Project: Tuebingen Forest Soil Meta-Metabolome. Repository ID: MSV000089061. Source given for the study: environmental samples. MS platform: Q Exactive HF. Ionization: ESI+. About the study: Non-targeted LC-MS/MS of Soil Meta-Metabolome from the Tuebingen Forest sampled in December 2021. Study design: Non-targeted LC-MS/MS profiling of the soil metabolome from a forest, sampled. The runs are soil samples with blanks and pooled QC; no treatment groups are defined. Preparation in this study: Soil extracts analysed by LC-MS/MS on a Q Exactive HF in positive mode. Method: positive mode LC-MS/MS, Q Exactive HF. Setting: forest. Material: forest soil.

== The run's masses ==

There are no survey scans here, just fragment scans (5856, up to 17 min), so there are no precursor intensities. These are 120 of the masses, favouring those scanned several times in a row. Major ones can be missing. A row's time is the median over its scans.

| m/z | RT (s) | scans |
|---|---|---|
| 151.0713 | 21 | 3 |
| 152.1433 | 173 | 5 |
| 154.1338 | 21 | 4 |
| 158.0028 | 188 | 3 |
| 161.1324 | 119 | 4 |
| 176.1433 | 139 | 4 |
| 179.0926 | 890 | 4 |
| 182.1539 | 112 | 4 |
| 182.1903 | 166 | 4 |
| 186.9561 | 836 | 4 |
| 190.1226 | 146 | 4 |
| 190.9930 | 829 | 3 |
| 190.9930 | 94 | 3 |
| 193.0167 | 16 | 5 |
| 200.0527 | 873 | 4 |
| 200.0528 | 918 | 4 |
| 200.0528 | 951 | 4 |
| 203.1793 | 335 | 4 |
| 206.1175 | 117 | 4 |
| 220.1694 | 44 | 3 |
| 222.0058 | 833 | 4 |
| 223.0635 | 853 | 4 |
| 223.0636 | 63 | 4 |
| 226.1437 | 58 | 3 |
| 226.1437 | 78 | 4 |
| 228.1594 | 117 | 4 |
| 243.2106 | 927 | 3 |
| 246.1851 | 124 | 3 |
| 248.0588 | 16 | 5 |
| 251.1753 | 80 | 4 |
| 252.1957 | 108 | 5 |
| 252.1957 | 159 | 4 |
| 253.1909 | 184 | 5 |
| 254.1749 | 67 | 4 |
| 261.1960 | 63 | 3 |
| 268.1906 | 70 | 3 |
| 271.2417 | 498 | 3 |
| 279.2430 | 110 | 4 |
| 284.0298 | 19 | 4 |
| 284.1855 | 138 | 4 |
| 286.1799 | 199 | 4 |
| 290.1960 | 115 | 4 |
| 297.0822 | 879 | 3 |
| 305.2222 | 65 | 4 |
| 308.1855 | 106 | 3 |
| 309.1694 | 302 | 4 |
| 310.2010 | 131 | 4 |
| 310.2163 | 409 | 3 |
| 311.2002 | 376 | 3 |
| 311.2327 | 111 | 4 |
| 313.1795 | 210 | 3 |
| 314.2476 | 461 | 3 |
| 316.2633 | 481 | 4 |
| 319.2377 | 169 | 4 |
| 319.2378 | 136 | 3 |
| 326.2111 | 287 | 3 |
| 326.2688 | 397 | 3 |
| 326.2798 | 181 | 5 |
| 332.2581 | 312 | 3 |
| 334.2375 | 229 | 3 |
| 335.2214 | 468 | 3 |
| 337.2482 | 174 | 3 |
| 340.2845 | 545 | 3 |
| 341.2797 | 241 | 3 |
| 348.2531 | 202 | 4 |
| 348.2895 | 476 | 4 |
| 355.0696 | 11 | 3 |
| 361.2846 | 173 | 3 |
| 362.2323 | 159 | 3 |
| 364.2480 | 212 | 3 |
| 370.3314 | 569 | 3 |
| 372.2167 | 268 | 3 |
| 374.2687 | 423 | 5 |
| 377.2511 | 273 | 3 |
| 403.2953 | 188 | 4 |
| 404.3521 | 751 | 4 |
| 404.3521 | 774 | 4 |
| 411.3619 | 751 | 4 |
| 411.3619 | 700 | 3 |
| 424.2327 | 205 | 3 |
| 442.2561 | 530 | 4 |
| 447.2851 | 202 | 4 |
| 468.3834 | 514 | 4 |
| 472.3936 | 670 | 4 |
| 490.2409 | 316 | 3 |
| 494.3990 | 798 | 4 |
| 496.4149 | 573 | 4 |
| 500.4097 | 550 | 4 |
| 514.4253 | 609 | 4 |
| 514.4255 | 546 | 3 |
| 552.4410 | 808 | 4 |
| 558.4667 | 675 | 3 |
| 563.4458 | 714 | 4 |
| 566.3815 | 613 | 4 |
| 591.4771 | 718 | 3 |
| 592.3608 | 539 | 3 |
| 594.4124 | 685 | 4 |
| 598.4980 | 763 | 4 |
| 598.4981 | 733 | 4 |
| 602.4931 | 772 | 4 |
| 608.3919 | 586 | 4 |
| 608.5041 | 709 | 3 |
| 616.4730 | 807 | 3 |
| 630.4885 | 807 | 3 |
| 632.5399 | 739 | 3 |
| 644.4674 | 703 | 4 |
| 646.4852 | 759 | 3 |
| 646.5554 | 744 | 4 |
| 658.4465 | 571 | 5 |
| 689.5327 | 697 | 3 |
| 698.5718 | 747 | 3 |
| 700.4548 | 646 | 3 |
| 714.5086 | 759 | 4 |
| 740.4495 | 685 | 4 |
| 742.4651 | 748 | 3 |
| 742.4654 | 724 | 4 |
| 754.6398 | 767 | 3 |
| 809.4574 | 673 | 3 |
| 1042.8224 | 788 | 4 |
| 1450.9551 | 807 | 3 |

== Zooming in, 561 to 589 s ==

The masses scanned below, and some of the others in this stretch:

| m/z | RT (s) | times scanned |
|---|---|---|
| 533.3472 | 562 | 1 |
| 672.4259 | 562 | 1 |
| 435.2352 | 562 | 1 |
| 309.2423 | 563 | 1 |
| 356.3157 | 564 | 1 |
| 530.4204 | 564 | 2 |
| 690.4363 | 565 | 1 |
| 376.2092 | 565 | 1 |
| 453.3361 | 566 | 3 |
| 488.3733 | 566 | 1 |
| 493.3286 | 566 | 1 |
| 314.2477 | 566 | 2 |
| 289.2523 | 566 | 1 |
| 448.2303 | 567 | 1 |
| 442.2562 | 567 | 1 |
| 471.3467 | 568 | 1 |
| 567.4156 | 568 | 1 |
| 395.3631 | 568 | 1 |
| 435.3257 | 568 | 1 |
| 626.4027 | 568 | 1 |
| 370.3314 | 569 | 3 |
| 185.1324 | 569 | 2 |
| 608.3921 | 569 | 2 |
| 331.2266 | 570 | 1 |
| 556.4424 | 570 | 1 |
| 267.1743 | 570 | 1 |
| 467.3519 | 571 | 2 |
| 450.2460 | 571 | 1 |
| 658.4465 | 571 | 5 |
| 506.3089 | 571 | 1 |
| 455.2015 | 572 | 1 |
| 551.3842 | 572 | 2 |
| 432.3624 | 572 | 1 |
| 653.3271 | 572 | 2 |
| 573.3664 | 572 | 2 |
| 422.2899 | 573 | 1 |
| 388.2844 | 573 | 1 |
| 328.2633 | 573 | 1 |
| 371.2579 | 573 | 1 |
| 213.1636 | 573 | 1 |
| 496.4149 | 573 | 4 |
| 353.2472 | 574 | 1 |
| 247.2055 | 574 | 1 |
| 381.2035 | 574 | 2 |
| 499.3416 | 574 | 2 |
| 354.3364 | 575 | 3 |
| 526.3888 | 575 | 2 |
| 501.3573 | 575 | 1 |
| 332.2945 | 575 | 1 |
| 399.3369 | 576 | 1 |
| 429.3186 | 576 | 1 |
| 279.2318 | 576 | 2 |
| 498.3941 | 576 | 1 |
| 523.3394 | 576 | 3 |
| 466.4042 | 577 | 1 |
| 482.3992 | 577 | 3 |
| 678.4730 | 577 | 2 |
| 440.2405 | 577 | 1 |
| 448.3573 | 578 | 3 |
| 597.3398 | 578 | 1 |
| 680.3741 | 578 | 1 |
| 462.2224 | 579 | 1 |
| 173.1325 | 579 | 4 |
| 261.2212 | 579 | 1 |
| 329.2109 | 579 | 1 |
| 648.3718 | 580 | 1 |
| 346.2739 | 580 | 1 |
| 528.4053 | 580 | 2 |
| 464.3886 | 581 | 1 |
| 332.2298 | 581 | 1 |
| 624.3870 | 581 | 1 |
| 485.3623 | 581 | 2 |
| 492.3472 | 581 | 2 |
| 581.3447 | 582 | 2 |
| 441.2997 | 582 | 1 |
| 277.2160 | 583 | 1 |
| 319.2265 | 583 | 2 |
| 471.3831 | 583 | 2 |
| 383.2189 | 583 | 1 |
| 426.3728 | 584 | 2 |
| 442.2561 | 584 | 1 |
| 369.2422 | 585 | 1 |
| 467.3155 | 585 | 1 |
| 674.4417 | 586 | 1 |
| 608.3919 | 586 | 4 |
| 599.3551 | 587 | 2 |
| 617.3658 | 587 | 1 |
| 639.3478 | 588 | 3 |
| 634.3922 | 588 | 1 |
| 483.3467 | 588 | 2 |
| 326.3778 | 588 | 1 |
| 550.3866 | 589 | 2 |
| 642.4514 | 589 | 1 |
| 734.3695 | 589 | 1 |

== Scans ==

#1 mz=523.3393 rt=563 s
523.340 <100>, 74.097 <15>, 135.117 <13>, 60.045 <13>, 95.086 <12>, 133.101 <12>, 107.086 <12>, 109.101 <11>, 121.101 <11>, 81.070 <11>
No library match. Formula: undetermined. Fragments with one fitting formula: 109.101 C8H13+, 107.086 C8H11+, 95.086 C7H11+.

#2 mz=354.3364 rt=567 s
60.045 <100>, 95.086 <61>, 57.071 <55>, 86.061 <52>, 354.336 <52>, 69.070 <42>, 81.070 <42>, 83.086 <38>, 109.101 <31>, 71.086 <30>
Ion C22H44NO2+, likely [M+H]+ of C22H43NO2; structure open. (p = 0.79).
Fragment ions: 354.336 C22H44NO2+ precursor; 109.101 C8H13+; 95.086 C7H11+; 86.061 C4H8NO+; 83.086 C6H11+; 81.070 C6H9+; 71.086 C5H11+; 69.070 C5H9+; 60.045 C2H6NO+; 57.071 C4H9+

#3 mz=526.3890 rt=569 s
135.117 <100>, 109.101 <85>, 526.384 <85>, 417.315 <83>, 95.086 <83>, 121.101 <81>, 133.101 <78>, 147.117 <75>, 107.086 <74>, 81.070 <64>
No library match. Tentative formulas, best first: C33H52NO4+ 0.87. Assuming C33H52NO4+: assigned product ions: 417.315 C30H41O+, 109.101 C8H13+, 107.086 C8H11+, 95.086 C7H11+, 81.070 C6H9+.

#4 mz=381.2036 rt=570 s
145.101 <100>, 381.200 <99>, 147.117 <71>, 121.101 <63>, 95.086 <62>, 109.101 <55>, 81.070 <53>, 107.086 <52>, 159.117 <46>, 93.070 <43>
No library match. Formula: undetermined. Fragments with one fitting formula: 109.101 C8H13+, 107.086 C8H11+, 95.086 C7H11+, 93.070 C7H9+, 81.070 C6H9+.

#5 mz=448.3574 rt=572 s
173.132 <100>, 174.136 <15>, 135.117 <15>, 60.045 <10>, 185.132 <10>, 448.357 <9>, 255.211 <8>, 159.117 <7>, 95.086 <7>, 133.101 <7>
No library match. Tentative formulas, best first: C31H46NO+ 0.76. Top candidate: [M+H]+ of C31H45NO. Assuming C31H46NO+: fragment formulas: 255.211 C19H27+, 95.086 C7H11+, 60.045 C2H6NO+.

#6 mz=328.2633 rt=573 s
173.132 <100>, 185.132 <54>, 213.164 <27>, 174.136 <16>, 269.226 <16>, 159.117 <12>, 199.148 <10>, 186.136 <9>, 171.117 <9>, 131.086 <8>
Ion formula C22H34NO+; adduct and structure open. (p = 0.99). Class: Prenol lipids.
Fragment ions: 269.226 C20H29+; 213.164 C16H21+; 199.148 C15H19+

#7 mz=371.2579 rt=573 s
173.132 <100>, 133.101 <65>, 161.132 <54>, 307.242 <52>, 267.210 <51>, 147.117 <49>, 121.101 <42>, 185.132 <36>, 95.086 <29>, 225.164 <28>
Ion formula C24H35O3+; adduct and structure open. (p = 0.97).
Fragment ions: 307.242 C23H31+; 267.210 C20H27+; 225.164 C17H21+; 95.086 C7H11+

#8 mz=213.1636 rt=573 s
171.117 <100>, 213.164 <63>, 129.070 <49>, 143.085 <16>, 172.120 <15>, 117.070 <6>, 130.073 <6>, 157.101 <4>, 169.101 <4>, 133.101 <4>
Ion formula C16H21+; adduct and structure open. (p = 1.00).
Fragment ions: 213.164 C16H21+ precursor; 143.085 C11H11+; 129.070 C10H9+; 117.070 C9H9+

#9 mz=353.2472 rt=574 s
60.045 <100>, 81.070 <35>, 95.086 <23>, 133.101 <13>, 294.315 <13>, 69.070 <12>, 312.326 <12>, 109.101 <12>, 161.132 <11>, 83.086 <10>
Ion formula C24H33O2+; adduct and structure open. This ion alone may not settle the call. Some main peaks are unassigned, so the spectrum may be mixed.

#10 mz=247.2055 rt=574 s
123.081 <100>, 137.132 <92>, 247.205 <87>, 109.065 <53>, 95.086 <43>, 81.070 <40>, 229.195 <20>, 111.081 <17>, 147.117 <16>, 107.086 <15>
Ion formula C17H27O+; adduct and structure open. (p = 1.00).
Fragment ions: 247.205 C17H27O+ precursor; 229.195 C17H25+; 137.132 C10H17+; 123.081 C8H11O+; 111.081 C7H11O+; 109.065 C7H9O+; 107.086 C8H11+; 95.086 C7H11+; 81.070 C6H9+

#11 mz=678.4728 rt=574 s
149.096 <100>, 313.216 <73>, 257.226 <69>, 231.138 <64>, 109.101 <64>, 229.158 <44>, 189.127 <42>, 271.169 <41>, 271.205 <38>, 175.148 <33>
Best ion formula, uncertain: C42H64NO6+. (p = 0.65).
Fragment ions: 313.216 C21H29O2+; 271.205 C19H27O+; 271.169 C18H23O2+; 257.226 C19H29+; 231.138 C15H19O2+; 229.158 C16H21O+; 189.127 C13H17O+; 175.148 C13H19+; 149.096 C10H13O+; 109.101 C8H13+

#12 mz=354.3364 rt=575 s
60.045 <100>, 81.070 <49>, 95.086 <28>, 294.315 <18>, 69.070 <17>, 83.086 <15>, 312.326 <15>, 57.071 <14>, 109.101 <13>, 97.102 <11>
Ion C22H44NO2+, likely [M+H]+ of C22H43NO2; structure open. (p = 0.81).
Fragment ions: 312.326 C20H42NO+; 294.315 C20H40N+; 109.101 C8H13+; 97.102 C7H13+; 95.086 C7H11+; 83.086 C6H11+; 81.070 C6H9+; 69.070 C5H9+; 60.045 C2H6NO+; 57.071 C4H9+

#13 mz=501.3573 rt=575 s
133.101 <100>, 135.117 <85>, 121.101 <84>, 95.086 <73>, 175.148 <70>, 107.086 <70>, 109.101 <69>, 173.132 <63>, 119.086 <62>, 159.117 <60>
Ion C31H49O5+, likely [M+H]+ of C31H48O5; structure open. (p = 0.81).
Fragment ions: 175.148 C13H19+; 119.086 C9H11+; 109.101 C8H13+; 107.086 C8H11+; 95.086 C7H11+

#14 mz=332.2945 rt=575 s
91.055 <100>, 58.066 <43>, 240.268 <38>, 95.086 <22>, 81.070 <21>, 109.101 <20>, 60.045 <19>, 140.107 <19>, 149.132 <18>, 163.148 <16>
Ion C22H38NO+, likely [M+H]+ of C22H37NO; structure open. (p = 0.85).
Fragment ions: 240.268 C16H34N+; 163.148 C12H19+; 140.107 C8H14NO+; 109.101 C8H13+; 95.086 C7H11+; 91.055 C7H7+; 81.070 C6H9+; 60.045 C2H6NO+; 58.066 C3H8N+

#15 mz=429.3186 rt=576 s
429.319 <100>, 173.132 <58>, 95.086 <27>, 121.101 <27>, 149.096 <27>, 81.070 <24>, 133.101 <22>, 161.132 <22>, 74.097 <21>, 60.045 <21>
[M+Na]+ of C22H46O6; a weak lead is Laureth-5, CCCCCCCCCCCCOCCOCCOCCOCCOCCO or something close to it. This ion alone may not settle the call. (p = 0.70).
Fragment ions: 429.319 C22H46NaO6+ precursor; 149.096 C10H13O+; 95.086 C7H11+; 81.070 C6H9+

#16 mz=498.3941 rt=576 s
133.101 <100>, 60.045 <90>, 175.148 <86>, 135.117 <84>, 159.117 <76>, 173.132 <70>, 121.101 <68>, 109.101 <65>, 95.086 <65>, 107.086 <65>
Best ion formula, uncertain: C32H52NO3+. (p = 0.84). Class: Prenol lipids.
Fragment ions: 175.148 C13H19+; 109.101 C8H13+; 107.086 C8H11+; 95.086 C7H11+; 60.045 C2H6NO+

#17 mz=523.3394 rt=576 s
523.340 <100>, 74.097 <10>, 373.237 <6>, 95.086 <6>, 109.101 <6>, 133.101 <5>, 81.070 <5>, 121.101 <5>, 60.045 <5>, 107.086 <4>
Elutes with scan 13, and together they fit one molecule, C31H48O5, as [M+H]+ there and [M+Na]+ here. That would make the ion C31H48NaO5+.
Fragment ions: 523.340 C31H48NaO5+ precursor; 373.237 C23H33O4+; 109.101 C8H13+; 107.086 C8H11+; 95.086 C7H11+; 81.070 C6H9+

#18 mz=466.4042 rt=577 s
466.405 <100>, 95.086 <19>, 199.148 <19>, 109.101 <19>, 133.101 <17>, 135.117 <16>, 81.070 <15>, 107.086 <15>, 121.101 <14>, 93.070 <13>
Best ion formula, uncertain: C32H52NO+. (p = 0.69).
Fragment ions: 466.405 C32H52NO+ precursor; 199.148 C15H19+; 109.101 C8H13+; 107.086 C8H11+; 95.086 C7H11+; 93.070 C7H9+; 81.070 C6H9+

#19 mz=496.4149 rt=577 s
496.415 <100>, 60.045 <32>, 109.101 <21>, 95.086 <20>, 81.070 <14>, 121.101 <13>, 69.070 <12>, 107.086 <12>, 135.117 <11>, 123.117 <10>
Ion formula C33H54NO2+; adduct and structure open. (p = 0.93).
Fragment ions: 496.415 C33H54NO2+ precursor; 109.101 C8H13+; 107.086 C8H11+; 95.086 C7H11+; 81.070 C6H9+; 69.070 C5H9+; 60.045 C2H6NO+

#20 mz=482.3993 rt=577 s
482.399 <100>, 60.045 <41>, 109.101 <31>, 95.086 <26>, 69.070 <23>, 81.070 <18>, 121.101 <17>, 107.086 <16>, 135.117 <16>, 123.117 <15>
Ion formula C32H52NO2+; adduct and structure open. (p = 0.95).
Fragment ions: 482.399 C32H52NO2+ precursor; 109.101 C8H13+; 107.086 C8H11+; 95.086 C7H11+; 81.070 C6H9+; 69.070 C5H9+; 60.045 C2H6NO+

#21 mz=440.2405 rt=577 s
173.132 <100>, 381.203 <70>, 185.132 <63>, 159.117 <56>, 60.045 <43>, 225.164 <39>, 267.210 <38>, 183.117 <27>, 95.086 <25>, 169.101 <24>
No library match. Tentative formulas, best first: C19H39NO8P+ 0.19. Fragments with one fitting formula: 169.101 C13H13+, 95.086 C7H11+.

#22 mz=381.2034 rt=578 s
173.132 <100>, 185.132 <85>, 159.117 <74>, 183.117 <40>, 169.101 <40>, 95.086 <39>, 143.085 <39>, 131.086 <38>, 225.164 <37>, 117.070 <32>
Best ion formula, uncertain: C22H30NaO4+. (p = 0.65).
Fragment ions: 225.164 C17H21+; 183.117 C14H15+; 169.101 C13H13+; 143.085 C11H11+; 117.070 C9H9+; 95.086 C7H11+

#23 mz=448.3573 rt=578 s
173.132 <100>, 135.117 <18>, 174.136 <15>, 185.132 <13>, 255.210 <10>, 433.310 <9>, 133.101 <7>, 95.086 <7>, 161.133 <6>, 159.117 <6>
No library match. Tentative formulas, best first: C31H46NO+ 0.77. Top candidate: [M+H]+ of C31H45NO. Assuming C31H46NO+: assigned ions: 255.210 C19H27+, 95.086 C7H11+.

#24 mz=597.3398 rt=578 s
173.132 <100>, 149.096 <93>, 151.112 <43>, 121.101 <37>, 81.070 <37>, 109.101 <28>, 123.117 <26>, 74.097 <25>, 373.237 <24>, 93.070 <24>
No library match. Formula: undetermined. Fragments with one fitting formula: 151.112 C10H15O+, 149.096 C10H13O+, 109.101 C8H13+, 93.070 C7H9+, 81.070 C6H9+.

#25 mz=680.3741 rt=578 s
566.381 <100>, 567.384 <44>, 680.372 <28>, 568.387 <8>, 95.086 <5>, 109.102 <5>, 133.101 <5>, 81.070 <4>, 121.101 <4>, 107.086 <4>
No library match. Formula: undetermined. Fragments with one fitting formula: 109.102 C8H13+, 95.086 C7H11+.

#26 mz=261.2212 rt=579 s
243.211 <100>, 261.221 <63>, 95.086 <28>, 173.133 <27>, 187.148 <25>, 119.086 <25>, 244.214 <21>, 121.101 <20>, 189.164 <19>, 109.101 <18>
Ion formula C18H29O+; adduct and structure open. (p = 1.00).
Fragment ions: 261.221 C18H29O+ precursor; 243.211 C18H27+; 189.164 C14H21+; 187.148 C14H19+; 119.086 C9H11+; 109.101 C8H13+; 95.086 C7H11+

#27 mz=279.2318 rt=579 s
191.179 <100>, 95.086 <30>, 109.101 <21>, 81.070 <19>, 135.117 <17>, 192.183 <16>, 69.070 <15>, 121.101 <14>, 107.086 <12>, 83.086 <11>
Ion formula C18H31O2+; adduct and structure open. (p = 1.00).
Fragment ions: 191.179 C14H23+; 109.101 C8H13+; 107.086 C8H11+; 95.086 C7H11+; 83.086 C6H11+; 81.070 C6H9+; 69.070 C5H9+

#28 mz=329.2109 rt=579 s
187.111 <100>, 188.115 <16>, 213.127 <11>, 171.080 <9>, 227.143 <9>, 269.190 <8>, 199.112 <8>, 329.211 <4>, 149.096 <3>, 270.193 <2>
[M+H]+ of C21H28O3; a weak lead is methyl 7-oxodehydroabietate, COC(=O)C1(C)CCCC2(C)c3ccc(C(C)C)cc3C(=O)CC12 or something close to it. (p = 0.51). Class: Prenol lipids.
Possible structures for C21H28O3 [M+H]+ (probability): 0.30 methyl 7-oxodehydroabietate, COC(=O)C1(C)CCCC2(C)c3ccc(C(C)C)cc3C(=O)CC12; 0.10 COC(=O)C1(C)CCCC2(C)c3cc(O)c(C(C)C)cc3C=CC12; 0.08 C=C(C)c1cc(O)cc2c1CCC1C(C)(C(=O)OC)CCCC21C; 0.52 none of these
Fragment ions: 329.211 C21H29O3+ precursor; 269.190 C19H25O+; 227.143 C16H19O+; 213.127 C15H17O+; 199.112 C14H15O+; 187.111 C13H15O+; 171.080 C12H11O+

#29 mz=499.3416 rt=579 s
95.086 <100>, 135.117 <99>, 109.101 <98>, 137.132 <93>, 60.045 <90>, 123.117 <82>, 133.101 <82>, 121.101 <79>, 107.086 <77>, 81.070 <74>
Ion formula C31H47O5+; adduct and structure open. (p = 1.00).
Fragment ions: 137.132 C10H17+; 109.101 C8H13+; 107.086 C8H11+; 95.086 C7H11+; 81.070 C6H9+

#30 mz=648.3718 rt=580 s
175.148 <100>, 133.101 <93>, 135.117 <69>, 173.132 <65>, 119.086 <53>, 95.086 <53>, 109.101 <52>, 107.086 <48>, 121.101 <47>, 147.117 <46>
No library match. Tentative formulas, best first: C33H55NNaO10+ 0.25. Fragments with one fitting formula: 119.086 C9H11+, 109.101 C8H13+, 107.086 C8H11+, 95.086 C7H11+.

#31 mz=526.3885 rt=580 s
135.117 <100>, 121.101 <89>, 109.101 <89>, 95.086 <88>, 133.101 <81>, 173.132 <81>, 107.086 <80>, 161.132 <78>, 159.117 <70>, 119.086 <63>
Ion formula C33H52NO4+; adduct and structure open. (p = 0.99).
Fragment ions: 119.086 C9H11+; 109.101 C8H13+; 107.086 C8H11+; 95.086 C7H11+

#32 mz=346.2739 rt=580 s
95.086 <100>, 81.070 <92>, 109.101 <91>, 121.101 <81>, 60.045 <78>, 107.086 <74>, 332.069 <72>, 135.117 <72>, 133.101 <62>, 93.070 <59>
Ion formula C22H36NO2+; adduct and structure open. (p = 0.99). Class: Prenol lipids.
Fragment ions: 109.101 C8H13+; 107.086 C8H11+; 95.086 C7H11+; 93.070 C7H9+; 81.070 C6H9+; 60.045 C2H6NO+

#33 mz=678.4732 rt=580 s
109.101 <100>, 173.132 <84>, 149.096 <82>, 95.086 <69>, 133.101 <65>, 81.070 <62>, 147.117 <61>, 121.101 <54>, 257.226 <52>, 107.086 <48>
Best ion formula, uncertain: C42H64NO6+. (p = 0.65).
Fragment ions: 257.226 C19H29+; 149.096 C10H13O+; 109.101 C8H13+; 107.086 C8H11+; 95.086 C7H11+; 81.070 C6H9+

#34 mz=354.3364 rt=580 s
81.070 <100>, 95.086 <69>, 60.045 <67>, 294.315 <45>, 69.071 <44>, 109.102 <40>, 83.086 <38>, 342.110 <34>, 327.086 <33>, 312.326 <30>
Ion C22H44NO2+, likely [M+H]+ of C22H43NO2; structure open. (p = 0.80).
Fragment ions: 312.326 C20H42NO+; 294.315 C20H40N+; 109.102 C8H13+; 95.086 C7H11+; 83.086 C6H11+; 81.070 C6H9+; 69.071 C5H9+; 60.045 C2H6NO+

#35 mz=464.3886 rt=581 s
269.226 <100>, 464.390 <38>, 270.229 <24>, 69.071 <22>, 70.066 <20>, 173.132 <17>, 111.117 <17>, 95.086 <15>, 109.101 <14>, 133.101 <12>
Best ion formula, uncertain: C32H50NO+. This ion alone may not settle the call. (p = 0.86).
Fragment ions: 464.390 C32H50NO+ precursor; 269.226 C20H29+; 111.117 C8H15+; 109.101 C8H13+; 95.086 C7H11+; 70.066 C4H8N+; 69.071 C5H9+

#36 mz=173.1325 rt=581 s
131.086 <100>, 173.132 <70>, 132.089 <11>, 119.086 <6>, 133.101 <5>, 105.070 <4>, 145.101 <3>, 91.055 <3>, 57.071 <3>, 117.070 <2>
Ion formula C13H17+; adduct and structure open. (p = 0.97).
Fragment ions: 119.086 C9H11+; 105.070 C8H9+

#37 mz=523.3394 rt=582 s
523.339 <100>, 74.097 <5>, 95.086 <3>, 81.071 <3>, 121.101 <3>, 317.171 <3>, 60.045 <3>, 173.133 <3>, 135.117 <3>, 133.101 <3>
Comes out with scan 13, and the two masses fit one molecule, C31H48O5, as [M+H]+ there and [M+Na]+ here. So this ion is probably C31H48NaO5+.
Fragment ions: 523.339 C31H48NaO5+ precursor; 95.086 C7H11+; 81.071 C6H9+

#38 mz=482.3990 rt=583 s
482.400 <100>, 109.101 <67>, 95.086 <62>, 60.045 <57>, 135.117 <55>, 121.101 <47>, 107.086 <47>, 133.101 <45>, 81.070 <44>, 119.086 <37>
Ion formula C32H52NO2+; adduct and structure open. (p = 0.95).
Fragment ions: 482.400 C32H52NO2+ precursor; 119.086 C9H11+; 109.101 C8H13+; 107.086 C8H11+; 95.086 C7H11+; 81.070 C6H9+; 60.045 C2H6NO+

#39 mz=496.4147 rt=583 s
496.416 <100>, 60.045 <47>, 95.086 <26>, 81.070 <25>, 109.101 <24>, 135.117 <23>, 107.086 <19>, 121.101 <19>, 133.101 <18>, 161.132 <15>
Ion formula C33H54NO2+; adduct and structure open. (p = 0.93).
Fragment ions: 496.416 C33H54NO2+ precursor; 109.101 C8H13+; 107.086 C8H11+; 95.086 C7H11+; 81.070 C6H9+; 60.045 C2H6NO+

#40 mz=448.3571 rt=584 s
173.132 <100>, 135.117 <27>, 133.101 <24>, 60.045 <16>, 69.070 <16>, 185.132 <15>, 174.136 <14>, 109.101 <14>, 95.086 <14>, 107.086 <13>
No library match. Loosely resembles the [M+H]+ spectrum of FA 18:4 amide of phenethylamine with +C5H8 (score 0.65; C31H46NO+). Tentative formulas, best first: C31H46NO+ 0.83. Top candidate: [M+H]+ of C31H45NO. Assuming C31H46NO+: fragment formulas: 109.101 C8H13+, 107.086 C8H11+, 95.086 C7H11+, 69.070 C5H9+, 60.045 C2H6NO+.

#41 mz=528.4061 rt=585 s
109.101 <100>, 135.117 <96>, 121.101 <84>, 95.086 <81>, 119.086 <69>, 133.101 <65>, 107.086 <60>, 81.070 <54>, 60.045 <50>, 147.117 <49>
Best ion formula, uncertain: C33H54NO4+. (p = 0.69).
Fragment ions: 119.086 C9H11+; 109.101 C8H13+; 107.086 C8H11+; 95.086 C7H11+; 81.070 C6H9+; 60.045 C2H6NO+

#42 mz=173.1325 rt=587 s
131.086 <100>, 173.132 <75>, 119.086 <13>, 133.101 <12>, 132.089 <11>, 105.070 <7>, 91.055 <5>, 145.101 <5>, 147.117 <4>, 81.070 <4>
Ion formula C13H17+; adduct and structure open. (p = 0.99).
Fragment ions: 119.086 C9H11+; 105.070 C8H9+; 91.055 C7H7+

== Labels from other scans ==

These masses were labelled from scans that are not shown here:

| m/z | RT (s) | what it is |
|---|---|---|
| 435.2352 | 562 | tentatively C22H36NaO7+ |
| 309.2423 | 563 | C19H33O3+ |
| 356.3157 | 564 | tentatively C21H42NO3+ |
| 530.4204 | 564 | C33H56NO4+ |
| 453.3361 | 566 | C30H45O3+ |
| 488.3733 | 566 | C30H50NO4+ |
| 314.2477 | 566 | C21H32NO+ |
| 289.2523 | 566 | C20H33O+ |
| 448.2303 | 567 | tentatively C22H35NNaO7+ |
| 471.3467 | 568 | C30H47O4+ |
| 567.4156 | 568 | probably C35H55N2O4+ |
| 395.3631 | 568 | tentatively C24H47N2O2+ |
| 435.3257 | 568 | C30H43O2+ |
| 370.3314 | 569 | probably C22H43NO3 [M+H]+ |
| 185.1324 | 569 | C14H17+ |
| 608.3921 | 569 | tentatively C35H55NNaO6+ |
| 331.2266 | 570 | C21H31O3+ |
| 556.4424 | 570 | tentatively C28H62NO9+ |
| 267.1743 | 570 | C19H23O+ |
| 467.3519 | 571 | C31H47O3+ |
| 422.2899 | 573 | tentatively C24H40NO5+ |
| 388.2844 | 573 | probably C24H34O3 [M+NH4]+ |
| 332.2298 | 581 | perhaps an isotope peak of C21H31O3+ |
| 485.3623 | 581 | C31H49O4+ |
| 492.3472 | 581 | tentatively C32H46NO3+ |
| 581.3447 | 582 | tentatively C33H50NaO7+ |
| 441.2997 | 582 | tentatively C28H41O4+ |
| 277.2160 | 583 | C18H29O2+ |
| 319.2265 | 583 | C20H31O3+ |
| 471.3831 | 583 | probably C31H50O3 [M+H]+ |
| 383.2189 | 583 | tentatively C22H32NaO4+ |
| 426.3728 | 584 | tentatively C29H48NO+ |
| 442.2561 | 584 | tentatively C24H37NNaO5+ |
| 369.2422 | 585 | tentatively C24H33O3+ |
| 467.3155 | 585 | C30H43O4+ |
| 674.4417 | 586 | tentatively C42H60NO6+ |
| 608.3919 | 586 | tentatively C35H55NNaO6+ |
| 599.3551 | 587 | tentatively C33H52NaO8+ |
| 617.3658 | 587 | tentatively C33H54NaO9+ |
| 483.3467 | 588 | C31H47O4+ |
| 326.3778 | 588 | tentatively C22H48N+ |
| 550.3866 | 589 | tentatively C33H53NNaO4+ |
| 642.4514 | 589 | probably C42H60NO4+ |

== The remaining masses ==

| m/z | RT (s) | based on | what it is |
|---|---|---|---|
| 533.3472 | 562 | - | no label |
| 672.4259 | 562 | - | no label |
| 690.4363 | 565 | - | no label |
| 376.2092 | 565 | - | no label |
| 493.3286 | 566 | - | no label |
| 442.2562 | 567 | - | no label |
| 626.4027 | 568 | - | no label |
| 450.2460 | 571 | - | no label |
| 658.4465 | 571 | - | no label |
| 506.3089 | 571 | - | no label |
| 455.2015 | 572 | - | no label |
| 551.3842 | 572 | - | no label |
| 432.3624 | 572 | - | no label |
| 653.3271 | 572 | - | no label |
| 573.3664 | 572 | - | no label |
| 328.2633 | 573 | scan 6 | C22H34NO+ |
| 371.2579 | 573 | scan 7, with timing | probably [M+H]+ of the molecule that gives 388.2844 (C24H34O3) |
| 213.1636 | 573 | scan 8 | C16H21+ |
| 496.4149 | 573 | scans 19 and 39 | C33H54NO2+ |
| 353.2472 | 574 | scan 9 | probably C24H33O2+ (the spectrum may be mixed) |
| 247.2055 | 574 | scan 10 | C17H27O+ |
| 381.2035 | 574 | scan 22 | tentatively C22H30NaO4+ |
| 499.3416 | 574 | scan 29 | C31H47O5+ |
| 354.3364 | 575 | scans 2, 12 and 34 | probably C22H43NO2 [M+H]+ |
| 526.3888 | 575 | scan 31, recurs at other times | C33H52NO4+ (perhaps background, or a peak's tail) |
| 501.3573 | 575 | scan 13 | probably C31H48O5 [M+H]+ |
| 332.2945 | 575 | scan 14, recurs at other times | probably C22H37NO [M+H]+ (perhaps background, or a peak's tail) |
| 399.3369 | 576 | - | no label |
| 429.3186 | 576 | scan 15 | tentatively Laureth-5 or an isomer, C22H46O6 [M+Na]+, usually a lab contaminant |
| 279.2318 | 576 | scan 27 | C18H31O2+ |
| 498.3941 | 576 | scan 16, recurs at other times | tentatively C32H52NO3+ (perhaps background, or a peak's tail) |
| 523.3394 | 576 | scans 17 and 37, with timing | probably [M+Na]+ of the molecule that gives 501.3573 (C31H48O5) |
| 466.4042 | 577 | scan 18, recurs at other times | tentatively C32H52NO+ (perhaps background, or a peak's tail) |
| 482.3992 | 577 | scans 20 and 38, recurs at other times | C32H52NO2+ (perhaps background, or a peak's tail) |
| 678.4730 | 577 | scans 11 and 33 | tentatively C42H64NO6+ |
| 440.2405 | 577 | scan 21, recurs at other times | no label (perhaps background, or a peak's tail) |
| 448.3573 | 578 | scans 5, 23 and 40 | no label |
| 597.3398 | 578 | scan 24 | no label |
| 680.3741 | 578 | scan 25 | no label |
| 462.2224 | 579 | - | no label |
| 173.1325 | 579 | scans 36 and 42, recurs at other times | C13H17+ (perhaps background, or a peak's tail) |
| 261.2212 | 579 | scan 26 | C18H29O+ |
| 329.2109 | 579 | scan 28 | tentatively methyl 7-oxodehydroabietate or an isomer, C21H28O3 [M+H]+ |
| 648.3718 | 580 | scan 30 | no label |
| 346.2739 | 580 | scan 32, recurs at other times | C22H36NO2+ (perhaps background, or a peak's tail) |
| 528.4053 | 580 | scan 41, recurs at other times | tentatively C33H54NO4+ (perhaps background, or a peak's tail) |
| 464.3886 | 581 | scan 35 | tentatively C32H50NO+ |
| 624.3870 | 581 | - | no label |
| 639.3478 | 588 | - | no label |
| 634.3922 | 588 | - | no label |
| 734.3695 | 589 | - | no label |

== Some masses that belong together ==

- At 573 s, 2 masses probably come from one molecule, C24H34O3: 388.2844 [M+NH4]+ and 371.2579 [M+H]+.
- At 575 s, 2 masses probably come from one molecule, C31H48O5: 501.3573 [M+H]+ and 523.3394 [M+Na]+.